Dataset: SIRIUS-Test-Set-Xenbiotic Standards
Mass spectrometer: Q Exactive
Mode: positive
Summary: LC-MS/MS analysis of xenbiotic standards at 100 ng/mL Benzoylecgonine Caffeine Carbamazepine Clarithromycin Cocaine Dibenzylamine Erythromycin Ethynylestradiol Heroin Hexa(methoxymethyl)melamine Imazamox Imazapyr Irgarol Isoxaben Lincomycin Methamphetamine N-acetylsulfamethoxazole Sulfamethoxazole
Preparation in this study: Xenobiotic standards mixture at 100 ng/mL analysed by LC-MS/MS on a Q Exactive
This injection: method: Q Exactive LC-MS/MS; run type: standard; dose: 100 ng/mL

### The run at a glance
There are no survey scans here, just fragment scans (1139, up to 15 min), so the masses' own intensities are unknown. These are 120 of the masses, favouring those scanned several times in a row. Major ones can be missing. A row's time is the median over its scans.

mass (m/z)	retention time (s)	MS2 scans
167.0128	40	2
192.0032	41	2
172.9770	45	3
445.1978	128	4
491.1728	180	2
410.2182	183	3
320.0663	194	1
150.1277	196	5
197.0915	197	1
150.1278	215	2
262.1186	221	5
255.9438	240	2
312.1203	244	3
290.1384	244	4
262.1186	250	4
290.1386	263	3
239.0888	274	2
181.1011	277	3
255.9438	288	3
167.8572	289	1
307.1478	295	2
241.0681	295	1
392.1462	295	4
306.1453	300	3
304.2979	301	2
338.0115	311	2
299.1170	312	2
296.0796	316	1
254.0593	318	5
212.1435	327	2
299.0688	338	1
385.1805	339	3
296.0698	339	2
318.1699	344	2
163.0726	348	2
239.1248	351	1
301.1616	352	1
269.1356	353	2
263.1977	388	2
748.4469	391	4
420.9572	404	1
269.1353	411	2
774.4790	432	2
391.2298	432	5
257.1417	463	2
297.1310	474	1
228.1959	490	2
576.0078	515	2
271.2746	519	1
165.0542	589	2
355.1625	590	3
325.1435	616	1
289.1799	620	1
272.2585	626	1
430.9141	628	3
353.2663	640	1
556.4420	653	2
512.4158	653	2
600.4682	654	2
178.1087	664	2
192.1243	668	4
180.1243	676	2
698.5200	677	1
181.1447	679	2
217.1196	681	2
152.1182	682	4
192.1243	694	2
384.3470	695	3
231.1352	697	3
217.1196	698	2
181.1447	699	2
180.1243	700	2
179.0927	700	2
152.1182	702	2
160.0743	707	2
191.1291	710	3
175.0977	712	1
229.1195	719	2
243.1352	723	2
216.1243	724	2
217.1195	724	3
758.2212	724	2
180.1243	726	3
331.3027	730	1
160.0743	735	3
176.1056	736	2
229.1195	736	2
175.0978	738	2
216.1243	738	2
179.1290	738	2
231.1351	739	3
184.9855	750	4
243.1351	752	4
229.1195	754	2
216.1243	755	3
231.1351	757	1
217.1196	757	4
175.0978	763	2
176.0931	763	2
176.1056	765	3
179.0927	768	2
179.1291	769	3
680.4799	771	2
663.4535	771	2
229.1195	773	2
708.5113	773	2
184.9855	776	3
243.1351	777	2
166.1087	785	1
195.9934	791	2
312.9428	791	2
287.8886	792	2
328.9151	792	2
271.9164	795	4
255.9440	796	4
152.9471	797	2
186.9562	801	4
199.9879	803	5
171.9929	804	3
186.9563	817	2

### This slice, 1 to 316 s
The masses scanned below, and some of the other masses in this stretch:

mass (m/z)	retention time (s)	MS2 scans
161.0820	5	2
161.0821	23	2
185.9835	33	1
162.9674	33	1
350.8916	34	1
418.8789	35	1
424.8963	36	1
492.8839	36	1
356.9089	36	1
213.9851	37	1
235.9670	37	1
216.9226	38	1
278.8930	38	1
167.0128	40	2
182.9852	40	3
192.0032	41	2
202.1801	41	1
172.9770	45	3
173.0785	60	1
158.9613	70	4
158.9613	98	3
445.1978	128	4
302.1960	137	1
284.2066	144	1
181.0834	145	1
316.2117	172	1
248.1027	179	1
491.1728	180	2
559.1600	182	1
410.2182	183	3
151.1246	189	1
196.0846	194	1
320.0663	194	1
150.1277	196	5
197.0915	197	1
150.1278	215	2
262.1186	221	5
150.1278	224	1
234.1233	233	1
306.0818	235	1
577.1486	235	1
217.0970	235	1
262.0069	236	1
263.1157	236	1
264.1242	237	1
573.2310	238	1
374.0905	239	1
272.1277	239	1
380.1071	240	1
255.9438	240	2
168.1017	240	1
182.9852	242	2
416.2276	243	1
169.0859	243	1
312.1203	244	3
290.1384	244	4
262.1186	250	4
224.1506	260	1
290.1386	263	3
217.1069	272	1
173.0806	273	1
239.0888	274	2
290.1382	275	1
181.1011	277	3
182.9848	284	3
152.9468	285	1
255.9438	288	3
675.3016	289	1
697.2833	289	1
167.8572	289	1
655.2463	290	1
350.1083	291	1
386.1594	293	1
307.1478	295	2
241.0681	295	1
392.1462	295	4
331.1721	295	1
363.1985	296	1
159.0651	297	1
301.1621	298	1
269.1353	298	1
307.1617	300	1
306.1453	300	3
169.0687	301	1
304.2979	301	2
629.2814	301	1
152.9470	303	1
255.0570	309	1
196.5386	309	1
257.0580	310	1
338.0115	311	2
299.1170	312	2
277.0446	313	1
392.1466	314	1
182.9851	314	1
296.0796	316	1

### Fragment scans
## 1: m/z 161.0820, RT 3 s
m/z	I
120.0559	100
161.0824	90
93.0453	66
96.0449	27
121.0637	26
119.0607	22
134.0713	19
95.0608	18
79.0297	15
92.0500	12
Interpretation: The ion is C8H9N4+.
Peak formulas, by exact mass: 79.0297 = C4H3N2+ (C4H6N2 lost); 92.0500 = C6H6N+ (C2H3N3 lost); 93.0453 = C5H5N2+ (C3H4N2 lost); 95.0608 = C5H7N2+ (C3H2N2 lost); 119.0607 = C7H7N2+ (CH2N2 lost); 120.0559 = C6H6N3+ (C2H3N lost); 121.0637 = C6H7N3+•; 134.0713 = C7H8N3+ (HCN lost); 161.0824 = C8H9N4+ precursor

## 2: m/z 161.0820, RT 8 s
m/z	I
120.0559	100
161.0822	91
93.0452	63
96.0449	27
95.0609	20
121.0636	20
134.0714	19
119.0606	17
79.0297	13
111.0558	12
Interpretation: The ion is C8H9N4+.
Peak formulas, by exact mass: 79.0297 = C4H3N2+ (C4H6N2 lost); 93.0452 = C5H5N2+ (C3H4N2 lost); 95.0609 = C5H7N2+ (C3H2N2 lost); 119.0606 = C7H7N2+ (CH2N2 lost); 120.0559 = C6H6N3+ (C2H3N lost); 121.0636 = C6H7N3+•; 134.0714 = C7H8N3+ (HCN lost); 161.0822 = C8H9N4+ precursor

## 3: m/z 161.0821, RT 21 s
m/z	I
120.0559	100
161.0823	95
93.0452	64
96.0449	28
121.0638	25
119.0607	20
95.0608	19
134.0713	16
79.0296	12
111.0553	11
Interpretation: The ion is C8H9N4+.
Peak formulas, by exact mass: 79.0296 = C4H3N2+ (C4H6N2 lost); 93.0452 = C5H5N2+ (C3H4N2 lost); 95.0608 = C5H7N2+ (C3H2N2 lost); 119.0607 = C7H7N2+ (CH2N2 lost); 120.0559 = C6H6N3+ (C2H3N lost); 121.0638 = C6H7N3+•; 134.0713 = C7H8N3+ (HCN lost); 161.0823 = C8H9N4+ precursor

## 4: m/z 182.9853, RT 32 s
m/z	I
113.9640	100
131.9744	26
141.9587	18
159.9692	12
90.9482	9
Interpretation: Reads as inorganic or metal-containing ion.

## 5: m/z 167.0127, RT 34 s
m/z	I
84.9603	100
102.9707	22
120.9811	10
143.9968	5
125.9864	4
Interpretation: Reads as inorganic or metal-containing ion.

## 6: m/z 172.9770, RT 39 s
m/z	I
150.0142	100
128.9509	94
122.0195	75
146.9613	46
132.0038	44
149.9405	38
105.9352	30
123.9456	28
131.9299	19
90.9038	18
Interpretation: Reads as inorganic or metal-containing ion.

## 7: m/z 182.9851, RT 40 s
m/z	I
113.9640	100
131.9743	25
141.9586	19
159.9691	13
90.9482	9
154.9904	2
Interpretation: Reads as inorganic or metal-containing ion.

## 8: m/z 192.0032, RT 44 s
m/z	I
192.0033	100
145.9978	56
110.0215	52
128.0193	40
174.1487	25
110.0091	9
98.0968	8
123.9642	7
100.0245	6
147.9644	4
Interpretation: Tentatively Glyphosate, O=C(O)CNCP(=O)(O)O (C3H8NO5P, [M+Na]+). Likely class: Carboxylic acids and derivatives.
Possible structures for C3H8NO5P [M+Na]+ (probability): 52% Glyphosate, O=C(O)CNCP(=O)(O)O; 48% other
Peak formulas, by exact mass: 110.0215 = C3H5NNaO2+ (H3O3P lost); 145.9978 = C2H6NNaO3P+ (CH2O2 lost); 192.0033 = C3H8NNaO5P+ precursor

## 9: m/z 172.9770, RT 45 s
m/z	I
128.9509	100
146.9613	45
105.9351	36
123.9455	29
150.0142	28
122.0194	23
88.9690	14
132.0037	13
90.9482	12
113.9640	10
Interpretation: Reads as inorganic or metal-containing ion.

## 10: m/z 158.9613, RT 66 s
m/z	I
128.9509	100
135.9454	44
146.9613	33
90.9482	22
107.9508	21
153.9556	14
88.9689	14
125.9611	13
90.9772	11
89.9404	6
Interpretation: Reads as salt cluster ion.

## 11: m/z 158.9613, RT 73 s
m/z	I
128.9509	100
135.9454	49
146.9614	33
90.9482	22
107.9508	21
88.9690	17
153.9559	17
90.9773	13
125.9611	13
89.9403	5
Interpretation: Reads as salt cluster ion.

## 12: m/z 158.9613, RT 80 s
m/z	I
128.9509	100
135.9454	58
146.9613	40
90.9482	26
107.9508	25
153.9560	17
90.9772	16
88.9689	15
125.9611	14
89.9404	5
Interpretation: Reads as salt cluster ion.

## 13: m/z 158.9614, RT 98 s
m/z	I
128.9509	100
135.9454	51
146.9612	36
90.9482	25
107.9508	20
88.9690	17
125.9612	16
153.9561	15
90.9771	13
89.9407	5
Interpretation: Reads as salt cluster ion.

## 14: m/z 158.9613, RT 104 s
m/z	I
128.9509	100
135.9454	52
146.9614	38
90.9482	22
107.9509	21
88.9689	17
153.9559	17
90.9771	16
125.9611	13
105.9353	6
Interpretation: Reads as salt cluster ion.

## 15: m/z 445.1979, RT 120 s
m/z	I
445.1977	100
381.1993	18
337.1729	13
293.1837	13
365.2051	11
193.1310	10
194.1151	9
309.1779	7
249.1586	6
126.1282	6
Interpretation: C18H34N2NaO7S+; most likely C18H34N2O7S as [M+Na]+. No structure assigned. Likely class: Carboxylic acids and derivatives.
Possible structures for C18H34N2O7S [M+Na]+ (probability): 49% Lincomycin sulfoxide, CCCC1CC(C(=O)NC(C(C)O)C2OC([S+](C)[O-])C(O)C(O)C2O)N(C)C1; 51% other
Peak formulas, by exact mass: 126.1282 = C8H16N+; 193.1310 = C9H18N2NaO+; 194.1151 = C9H17NNaO2+; 249.1586 = C12H22N2NaO2+; 293.1837 = C14H26N2NaO3+; 365.2051 = C17H30N2NaO5+ (CH4O2S lost); 381.1993 = C17H30N2NaO6+ (CH4OS lost); 445.1977 = C18H34N2NaO7S+ precursor

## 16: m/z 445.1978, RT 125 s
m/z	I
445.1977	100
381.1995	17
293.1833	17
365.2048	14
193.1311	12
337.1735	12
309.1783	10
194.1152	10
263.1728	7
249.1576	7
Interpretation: C18H34N2NaO7S+; most likely C18H34N2O7S as [M+Na]+. No structure assigned. Likely class: Carboxylic acids and derivatives.
Possible structures for C18H34N2O7S [M+Na]+ (probability): 49% Lincomycin sulfoxide, CCCC1CC(C(=O)NC(C(C)O)C2OC([S+](C)[O-])C(O)C(O)C2O)N(C)C1; 51% other
Peak formulas, by exact mass: 193.1311 = C9H18N2NaO+; 194.1152 = C9H17NNaO2+; 249.1576 = C12H22N2NaO2+; 263.1728 = C13H24N2NaO2+; 293.1833 = C14H26N2NaO3+; 309.1783 = C14H26N2NaO4+; 337.1735 = C15H26N2NaO5+; 365.2048 = C17H30N2NaO5+ (CH4O2S lost); 381.1995 = C17H30N2NaO6+ (CH4OS lost); 445.1977 = C18H34N2NaO7S+ precursor

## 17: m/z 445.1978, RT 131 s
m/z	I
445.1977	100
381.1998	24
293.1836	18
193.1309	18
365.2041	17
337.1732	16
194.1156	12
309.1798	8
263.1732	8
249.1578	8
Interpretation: C18H34N2NaO7S+; most likely C18H34N2O7S as [M+Na]+. No structure assigned.
Possible structures for C18H34N2O7S [M+Na]+ (probability): 49% Lincomycin sulfoxide, CCCC1CC(C(=O)NC(C(C)O)C2OC([S+](C)[O-])C(O)C(O)C2O)N(C)C1; 51% other
Peak formulas, by exact mass: 193.1309 = C9H18N2NaO+; 194.1156 = C9H17NNaO2+; 249.1578 = C12H22N2NaO2+; 263.1732 = C13H24N2NaO2+; 293.1836 = C14H26N2NaO3+; 309.1798 = C14H26N2NaO4+; 337.1732 = C15H26N2NaO5+; 381.1998 = C17H30N2NaO6+ (CH4OS lost); 445.1977 = C18H34N2NaO7S+ precursor

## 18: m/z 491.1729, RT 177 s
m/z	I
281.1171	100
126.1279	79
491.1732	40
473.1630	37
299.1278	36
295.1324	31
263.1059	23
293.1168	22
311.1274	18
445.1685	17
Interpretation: Precursor loses H2O to 473.1630, CH2O2 to 445.1685. Small ions: 126.1279 C8H16N+. No formula scored well. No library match.

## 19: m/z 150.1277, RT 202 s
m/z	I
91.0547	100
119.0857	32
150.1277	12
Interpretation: The ion is C10H16N+. Likely class: Benzene and substituted derivatives.
Peak formulas, by exact mass: 91.0547 = C7H7+ (C3H9N lost); 119.0857 = C9H11+ (CH5N lost); 150.1277 = C10H16N+ precursor

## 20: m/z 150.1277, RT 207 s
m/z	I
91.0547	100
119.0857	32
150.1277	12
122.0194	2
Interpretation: The ion is C10H16N+. Likely class: Benzene and substituted derivatives.
Peak formulas, by exact mass: 91.0547 = C7H7+ (C3H9N lost); 119.0857 = C9H11+ (CH5N lost); 150.1277 = C10H16N+ precursor

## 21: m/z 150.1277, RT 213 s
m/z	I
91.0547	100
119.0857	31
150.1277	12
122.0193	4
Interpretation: The ion is C10H16N+. Likely class: Benzene and substituted derivatives.
Peak formulas, by exact mass: 91.0547 = C7H7+ (C3H9N lost); 119.0857 = C9H11+ (CH5N lost); 150.1277 = C10H16N+ precursor

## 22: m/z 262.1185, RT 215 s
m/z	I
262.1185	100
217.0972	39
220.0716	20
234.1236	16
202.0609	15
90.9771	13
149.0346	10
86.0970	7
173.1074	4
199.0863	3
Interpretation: Level 2: Imazapyr | C13H15N3O3 | [M+H]+ | CC(C)C1(C)N=C(c2ncccc2C(=O)O)NC1=O.
Peak formulas, by exact mass: 86.0970 = C5H12N+; 149.0346 = C7H5N2O2+; 173.1074 = C11H13N2+ (C2H3NO3 lost); 199.0863 = C12H11N2O+ (CH5NO2 lost); 202.0609 = C10H8N3O2+ (C3H8O lost); 217.0972 = C12H13N2O2+ (CH3NO lost); 220.0716 = C10H10N3O3+ (C3H6 lost); 234.1236 = C12H16N3O2+ (CO lost); 262.1185 = C13H16N3O3+ precursor

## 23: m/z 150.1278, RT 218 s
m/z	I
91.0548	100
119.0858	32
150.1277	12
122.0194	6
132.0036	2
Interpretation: The ion is C10H16N+. Likely class: Benzene and substituted derivatives.
Peak formulas, by exact mass: 91.0548 = C7H7+ (C3H9N lost); 119.0858 = C9H11+ (CH5N lost); 150.1277 = C10H16N+ precursor

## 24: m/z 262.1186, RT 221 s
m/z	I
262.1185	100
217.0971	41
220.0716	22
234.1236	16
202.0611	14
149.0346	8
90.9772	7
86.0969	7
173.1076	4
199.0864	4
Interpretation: Putatively Imazapyr (C13H15N3O3, [M+H]+): C1(C)(C(C)C)N=C(c2ncccc2C(=O)O)NC1=O.
Peak formulas, by exact mass: 86.0969 = C5H12N+; 149.0346 = C7H5N2O2+; 173.1076 = C11H13N2+ (C2H3NO3 lost); 199.0864 = C12H11N2O+ (CH5NO2 lost); 202.0611 = C10H8N3O2+ (C3H8O lost); 217.0971 = C12H13N2O2+ (CH3NO lost); 220.0716 = C10H10N3O3+ (C3H6 lost); 234.1236 = C12H16N3O2+ (CO lost); 262.1185 = C13H16N3O3+ precursor

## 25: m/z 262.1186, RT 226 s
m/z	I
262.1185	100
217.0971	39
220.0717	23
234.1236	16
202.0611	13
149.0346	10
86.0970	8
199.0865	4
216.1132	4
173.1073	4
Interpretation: Neutral formula C13H15N3O3 ([M+H]+); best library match Imazapyr, SMILES CC(C)C1(C)N=C(c2ncccc2C(=O)O)NC1=O.
Peak formulas, by exact mass: 86.0970 = C5H12N+; 149.0346 = C7H5N2O2+; 173.1073 = C11H13N2+ (C2H3NO3 lost); 199.0865 = C12H11N2O+ (CH5NO2 lost); 202.0611 = C10H8N3O2+ (C3H8O lost); 216.1132 = C12H14N3O+ (CH2O2 lost); 217.0971 = C12H13N2O2+ (CH3NO lost); 220.0717 = C10H10N3O3+ (C3H6 lost); 234.1236 = C12H16N3O2+ (CO lost); 262.1185 = C13H16N3O3+ precursor

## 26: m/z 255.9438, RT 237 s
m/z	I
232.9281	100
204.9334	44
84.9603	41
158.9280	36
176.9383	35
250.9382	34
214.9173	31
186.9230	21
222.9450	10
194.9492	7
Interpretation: Reads as inorganic or metal-containing ion.

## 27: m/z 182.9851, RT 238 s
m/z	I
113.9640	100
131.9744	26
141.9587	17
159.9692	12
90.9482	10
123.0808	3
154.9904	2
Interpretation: Reads as inorganic or metal-containing ion.

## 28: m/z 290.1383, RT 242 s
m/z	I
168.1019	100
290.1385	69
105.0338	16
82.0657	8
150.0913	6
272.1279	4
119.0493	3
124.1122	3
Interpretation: [M+H]+ of Benzoylecgonine (C16H19NO4); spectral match. CN1C2CCC1C(C(=O)O)C(OC(=O)c1ccccc1)C2. Belongs to Benzene and substituted derivatives.
Peak formulas, by exact mass: 82.0657 = C5H8N+; 105.0338 = C7H5O+ benzoyl; 119.0493 = C8H7O+; 124.1122 = C8H14N+; 150.0913 = C9H12NO+; 168.1019 = C9H14NO2+ (*C1CC2CCC(C1C(=O)O)N2C); 272.1279 = C16H18NO3+ (H2O lost); 290.1385 = C16H20NO4+ precursor

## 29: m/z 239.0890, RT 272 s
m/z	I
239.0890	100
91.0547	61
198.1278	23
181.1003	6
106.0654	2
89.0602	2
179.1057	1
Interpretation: Tentatively Lactone G (AA-DEG), O=C1CCCCC(=O)OCCOCCO1 (C10H16O5, [M+Na]+). Another ion of the same compound would help confirm this.
Peak formulas, by exact mass: 91.0547 = C7H7+; 239.0890 = C10H16NaO5+ precursor

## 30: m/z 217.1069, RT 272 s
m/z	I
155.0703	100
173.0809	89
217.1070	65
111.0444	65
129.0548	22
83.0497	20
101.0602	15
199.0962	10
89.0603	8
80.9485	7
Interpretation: Elutes with scan 29, and together they fit one molecule, C10H16O5, as [M+Na]+ there and [M+H]+ here. Tentatively Lactone G (AA-DEG), O=C1CCCCC(=O)OCCOCCO1 (C10H16O5, [M+H]+).
Possible structures for C10H16O5 [M+H]+ (probability): 62% Lactone G (AA-DEG), O=C1CCCCC(=O)OCCOCCO1; 38% other
Peak formulas, by exact mass: 83.0497 = C5H7O+; 89.0603 = C4H9O2+; 101.0602 = C5H9O2+; 111.0444 = C6H7O2+; 129.0548 = C6H9O3+ (C4H8O2 lost); 155.0703 = C8H11O3+ (C2H6O2 lost); 173.0809 = C8H13O4+ (C2H4O lost); 199.0962 = C10H15O4+ (H2O lost); 217.1070 = C10H17O5+ precursor

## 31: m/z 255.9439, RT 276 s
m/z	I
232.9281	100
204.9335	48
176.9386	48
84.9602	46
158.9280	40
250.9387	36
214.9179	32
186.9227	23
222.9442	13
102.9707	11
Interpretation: Reads as inorganic or metal-containing ion.

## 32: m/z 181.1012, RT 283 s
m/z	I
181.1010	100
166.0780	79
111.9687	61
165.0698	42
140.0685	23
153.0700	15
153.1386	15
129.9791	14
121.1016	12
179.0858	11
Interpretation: Tentative composition C14H13+.

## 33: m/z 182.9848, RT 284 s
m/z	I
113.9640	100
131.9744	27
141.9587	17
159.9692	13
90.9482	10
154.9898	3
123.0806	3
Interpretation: Reads as inorganic or metal-containing ion.

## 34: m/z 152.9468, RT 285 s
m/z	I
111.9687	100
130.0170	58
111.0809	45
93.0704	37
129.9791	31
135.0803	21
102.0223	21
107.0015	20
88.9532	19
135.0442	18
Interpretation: No formula scored well. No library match.

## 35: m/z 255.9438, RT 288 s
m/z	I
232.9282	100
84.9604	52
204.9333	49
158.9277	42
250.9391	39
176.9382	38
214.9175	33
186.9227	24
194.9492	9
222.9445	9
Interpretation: Reads as inorganic or metal-containing ion.

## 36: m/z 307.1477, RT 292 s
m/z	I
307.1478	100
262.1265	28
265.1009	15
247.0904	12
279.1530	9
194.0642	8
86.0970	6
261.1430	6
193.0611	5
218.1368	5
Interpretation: Precursor loses CO to 279.1530, C3H6 to 265.1009, CH3NO to 262.1265, CH2O2 to 261.1430. Ranked ion formulas (unconfirmed): C16H23N2O2S+, score 0.85. Top candidate: [M+H]+ of C16H22N2O2S. Under C16H23N2O2S+: assigned ions: 279.1530 C15H23N2OS+, 265.1009 C13H17N2O2S+, 262.1265 C15H20NOS+, 261.1430 C15H21N2S+, 247.0904 C13H15N2OS+, 194.0642 C10H12NOS+, 86.0970 C5H12N+. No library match.

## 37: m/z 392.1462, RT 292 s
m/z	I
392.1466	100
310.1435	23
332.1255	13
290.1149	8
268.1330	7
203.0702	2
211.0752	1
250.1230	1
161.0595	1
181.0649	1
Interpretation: [M+Na]+ of C21H23NO5, probably Diacetylmorphine (Heroin), CC(=O)Oc1ccc2c3c1OC1C(OC(C)=O)C=CC4C(C2)N(C)CCC341. Likely class: Morphinans.
Possible structures for C21H23NO5 [M+Na]+ (probability): 81% Diacetylmorphine (Heroin), CC(=O)Oc1ccc2c3c1OC1C(OC(C)=O)C=CC4C(C2)N(C)CCC341; 6% CC(=O)OC12CCC(=O)C3Oc4c(C)ccc5c4C31CCN(C(C)=O)C2C5; 3% COc1ccc2c3c1OC1C(OC(C)=O)=CCC4C(C2)N(C(C)=O)CCC314; 10% other
Peak formulas, by exact mass: 161.0595 = C10H9O2+; 181.0649 = C13H9O+; 203.0702 = C12H11O3+; 211.0752 = C14H11O2+; 250.1230 = C17H16NO+; 268.1330 = C17H18NO2+; 290.1149 = C17H17NNaO2+; 332.1255 = C19H19NNaO3+ (C2H4O2 lost); 392.1466 = C21H23NNaO5+ precursor

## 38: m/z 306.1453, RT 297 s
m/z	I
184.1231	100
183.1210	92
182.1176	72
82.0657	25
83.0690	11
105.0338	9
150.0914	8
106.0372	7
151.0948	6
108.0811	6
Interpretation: Small ions: 108.0811 C7H10N+, 82.0657 C5H8N+. No formula scored well. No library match.

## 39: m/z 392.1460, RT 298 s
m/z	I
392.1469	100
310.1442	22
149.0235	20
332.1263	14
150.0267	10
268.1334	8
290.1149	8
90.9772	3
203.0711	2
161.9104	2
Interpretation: [M+Na]+ of C21H23NO5, probably Diacetylmorphine (Heroin), CC(=O)Oc1ccc2c3c1OC1C(OC(C)=O)C=CC4C(C2)N(C)CCC341. Likely class: Morphinans.
Possible structures for C21H23NO5 [M+Na]+ (probability): 76% Diacetylmorphine (Heroin), CC(=O)Oc1ccc2c3c1OC1C(OC(C)=O)C=CC4C(C2)N(C)CCC341; 7% COc1ccc2c3c1OC1C(OC(C)=O)=CCC4C(C2)N(C(C)=O)CCC314; 4% CC(=O)OC12CCC(=O)C3Oc4c(C)ccc5c4C31CCN(C(C)=O)C2C5; 13% other
Peak formulas, by exact mass: 149.0235 = C8H5O3+; 203.0711 = C12H11O3+; 268.1334 = C17H18NO2+; 290.1149 = C17H17NNaO2+; 310.1442 = C19H20NO3+ (C2H3NaO2 lost); 332.1263 = C19H19NNaO3+ (C2H4O2 lost); 392.1469 = C21H23NNaO5+ precursor

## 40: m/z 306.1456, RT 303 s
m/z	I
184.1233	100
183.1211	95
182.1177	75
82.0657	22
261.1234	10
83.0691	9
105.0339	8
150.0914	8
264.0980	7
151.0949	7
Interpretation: Small ions: 150.0914 C9H12NO+, 82.0657 C5H8N+. No formula scored well. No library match.

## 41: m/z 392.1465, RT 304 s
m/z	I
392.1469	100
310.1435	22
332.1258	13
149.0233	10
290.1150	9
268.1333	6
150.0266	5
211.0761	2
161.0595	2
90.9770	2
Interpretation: [M+Na]+ of C21H23NO5, probably Diacetylmorphine (Heroin), CC(=O)Oc1ccc2c3c1OC1C(OC(C)=O)C=CC4C(C2)N(C)CCC341. Likely class: Morphinans.
Possible structures for C21H23NO5 [M+Na]+ (probability): 79% Diacetylmorphine (Heroin), CC(=O)Oc1ccc2c3c1OC1C(OC(C)=O)C=CC4C(C2)N(C)CCC341; 6% CC(=O)OC12CCC(=O)C3Oc4c(C)ccc5c4C31CCN(C(C)=O)C2C5; 3% COc1ccc2c3c1OC1C(OC(C)=O)=CCC4C(C2)N(C(C)=O)CCC314; 12% other
Peak formulas, by exact mass: 149.0233 = C8H5O3+; 161.0595 = C10H9O2+; 211.0761 = C14H11O2+; 268.1333 = C17H18NO2+; 290.1150 = C17H17NNaO2+; 332.1258 = C19H19NNaO3+ (C2H4O2 lost); 392.1469 = C21H23NNaO5+ precursor

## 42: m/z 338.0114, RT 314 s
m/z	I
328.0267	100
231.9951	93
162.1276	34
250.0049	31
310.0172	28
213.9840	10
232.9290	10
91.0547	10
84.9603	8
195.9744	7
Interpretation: Precursor loses CO to 310.0172. Small ions: 91.0547 C7H7+. No formula scored well. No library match.

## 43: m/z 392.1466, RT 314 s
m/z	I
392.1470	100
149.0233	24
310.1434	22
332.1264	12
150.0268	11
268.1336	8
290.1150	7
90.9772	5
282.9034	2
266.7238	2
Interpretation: [M+Na]+ of C21H23NO5, probably Diacetylmorphine (Heroin), CC(=O)Oc1ccc2c3c1OC1C(OC(C)=O)C=CC4C(C2)N(C)CCC341.
Possible structures for C21H23NO5 [M+Na]+ (probability): 76% Diacetylmorphine (Heroin), CC(=O)Oc1ccc2c3c1OC1C(OC(C)=O)C=CC4C(C2)N(C)CCC341; 7% COc1ccc2c3c1OC1C(OC(C)=O)=CCC4C(C2)N(C(C)=O)CCC314; 4% CC(=O)OC12CCC(=O)C3Oc4c(C)ccc5c4C31CCN(C(C)=O)C2C5; 13% other
Peak formulas, by exact mass: 149.0233 = C8H5O3+; 268.1336 = C17H18NO2+; 290.1150 = C17H17NNaO2+; 332.1264 = C19H19NNaO3+ (C2H4O2 lost); 392.1470 = C21H23NNaO5+ precursor

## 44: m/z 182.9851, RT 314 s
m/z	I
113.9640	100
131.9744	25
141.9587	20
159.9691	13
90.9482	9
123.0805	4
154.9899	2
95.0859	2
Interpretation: Reads as inorganic or metal-containing ion.

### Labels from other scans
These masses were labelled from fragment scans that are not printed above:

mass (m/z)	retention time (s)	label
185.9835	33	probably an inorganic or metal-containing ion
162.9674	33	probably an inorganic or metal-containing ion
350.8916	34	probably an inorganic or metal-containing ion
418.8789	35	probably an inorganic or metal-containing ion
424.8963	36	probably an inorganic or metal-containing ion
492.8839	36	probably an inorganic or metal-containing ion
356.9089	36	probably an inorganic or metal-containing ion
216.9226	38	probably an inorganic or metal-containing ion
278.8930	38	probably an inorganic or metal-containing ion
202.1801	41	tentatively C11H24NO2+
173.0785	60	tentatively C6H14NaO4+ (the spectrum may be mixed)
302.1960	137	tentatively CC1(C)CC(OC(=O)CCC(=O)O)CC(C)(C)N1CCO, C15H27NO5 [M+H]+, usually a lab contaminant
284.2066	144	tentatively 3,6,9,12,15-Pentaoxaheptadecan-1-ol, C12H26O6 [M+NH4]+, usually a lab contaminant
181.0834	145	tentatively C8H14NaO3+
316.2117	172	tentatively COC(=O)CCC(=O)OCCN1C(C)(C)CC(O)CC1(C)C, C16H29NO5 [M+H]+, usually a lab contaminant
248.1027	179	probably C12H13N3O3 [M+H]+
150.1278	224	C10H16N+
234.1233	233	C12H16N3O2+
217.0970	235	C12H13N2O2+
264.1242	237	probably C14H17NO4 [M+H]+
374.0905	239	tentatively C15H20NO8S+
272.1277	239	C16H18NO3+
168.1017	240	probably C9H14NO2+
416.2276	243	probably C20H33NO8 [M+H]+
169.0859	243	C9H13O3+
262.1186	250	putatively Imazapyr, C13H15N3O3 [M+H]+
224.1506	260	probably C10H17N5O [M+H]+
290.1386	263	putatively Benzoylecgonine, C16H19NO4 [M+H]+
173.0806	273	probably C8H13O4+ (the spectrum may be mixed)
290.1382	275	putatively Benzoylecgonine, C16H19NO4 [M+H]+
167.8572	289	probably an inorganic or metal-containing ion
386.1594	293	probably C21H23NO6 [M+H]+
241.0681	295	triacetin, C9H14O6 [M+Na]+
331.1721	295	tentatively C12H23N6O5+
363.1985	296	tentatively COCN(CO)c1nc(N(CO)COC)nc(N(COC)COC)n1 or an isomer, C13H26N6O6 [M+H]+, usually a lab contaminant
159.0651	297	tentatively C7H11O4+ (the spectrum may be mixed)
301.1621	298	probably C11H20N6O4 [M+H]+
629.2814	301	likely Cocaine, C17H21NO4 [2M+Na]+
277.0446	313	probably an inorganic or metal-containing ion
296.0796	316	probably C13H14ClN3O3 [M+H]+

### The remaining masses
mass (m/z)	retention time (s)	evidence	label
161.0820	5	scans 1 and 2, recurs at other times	C8H9N4+ (perhaps background, or a peak's tail)
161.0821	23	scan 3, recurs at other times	C8H9N4+ (perhaps background, or a peak's tail)
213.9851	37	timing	probably [M+2Na-H]+ of the molecule that gives 192.0032 (tentatively Glyphosate)
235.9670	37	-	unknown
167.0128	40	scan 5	probably an inorganic or metal-containing ion
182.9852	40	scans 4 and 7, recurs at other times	probably an inorganic or metal-containing ion (perhaps background, or a peak's tail)
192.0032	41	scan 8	tentatively Glyphosate, C3H8NO5P [M+Na]+
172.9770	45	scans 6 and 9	probably an inorganic or metal-containing ion
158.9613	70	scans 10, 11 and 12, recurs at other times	probably a salt cluster ion (perhaps background, or a peak's tail)
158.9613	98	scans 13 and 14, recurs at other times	probably a salt cluster ion (perhaps background, or a peak's tail)
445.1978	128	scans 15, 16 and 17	probably C18H34N2O7S [M+Na]+
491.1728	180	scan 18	unknown
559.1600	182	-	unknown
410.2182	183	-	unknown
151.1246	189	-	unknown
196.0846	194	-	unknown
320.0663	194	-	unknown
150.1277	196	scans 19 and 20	C10H16N+
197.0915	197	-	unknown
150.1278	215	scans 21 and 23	C10H16N+
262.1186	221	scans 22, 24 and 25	putatively Imazapyr, C13H15N3O3 [M+H]+
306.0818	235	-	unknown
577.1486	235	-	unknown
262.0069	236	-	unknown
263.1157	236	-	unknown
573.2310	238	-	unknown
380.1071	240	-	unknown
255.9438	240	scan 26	probably an inorganic or metal-containing ion
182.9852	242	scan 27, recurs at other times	probably an inorganic or metal-containing ion (perhaps background, or a peak's tail)
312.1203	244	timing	probably [M+Na]+ of the molecule that gives 290.1384 (putatively Benzoylecgonine)
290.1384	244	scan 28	putatively Benzoylecgonine, C16H19NO4 [M+H]+
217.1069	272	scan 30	tentatively Lactone G (AA-DEG), C10H16O5 [M+H]+, usually a lab contaminant
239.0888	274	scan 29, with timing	probably [M+Na]+ of the molecule that gives 217.1069 (tentatively Lactone G (AA-DEG)), usually a lab contaminant
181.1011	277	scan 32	tentatively C14H13+
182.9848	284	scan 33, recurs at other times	probably an inorganic or metal-containing ion (perhaps background, or a peak's tail)
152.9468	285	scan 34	unknown
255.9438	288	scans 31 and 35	probably an inorganic or metal-containing ion
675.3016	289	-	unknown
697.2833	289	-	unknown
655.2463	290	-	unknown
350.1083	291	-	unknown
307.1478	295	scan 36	unknown
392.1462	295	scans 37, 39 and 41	likely Diacetylmorphine (Heroin), C21H23NO5 [M+Na]+
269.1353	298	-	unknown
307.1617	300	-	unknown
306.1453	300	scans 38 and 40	unknown
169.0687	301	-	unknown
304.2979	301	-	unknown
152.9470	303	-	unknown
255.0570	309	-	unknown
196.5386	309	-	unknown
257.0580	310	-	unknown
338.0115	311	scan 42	unknown
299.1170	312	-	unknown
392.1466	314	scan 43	likely Diacetylmorphine (Heroin), C21H23NO5 [M+Na]+
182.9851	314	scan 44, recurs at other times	probably an inorganic or metal-containing ion (perhaps background, or a peak's tail)

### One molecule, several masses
- At 41 s, 2 masses probably come from one molecule, tentatively Glyphosate (C3H8NO5P): 192.0032 [M+Na]+ and 213.9851 [M+2Na-H]+.
- At 244 s, 2 masses probably come from one molecule, putatively Benzoylecgonine (C16H19NO4): 290.1384 [M+H]+ and 312.1203 [M+Na]+.
- At 272 s, 2 masses probably come from one molecule, tentatively Lactone G (AA-DEG) (C10H16O5), usually a lab contaminant: 217.1069 [M+H]+ and 239.0888 [M+Na]+.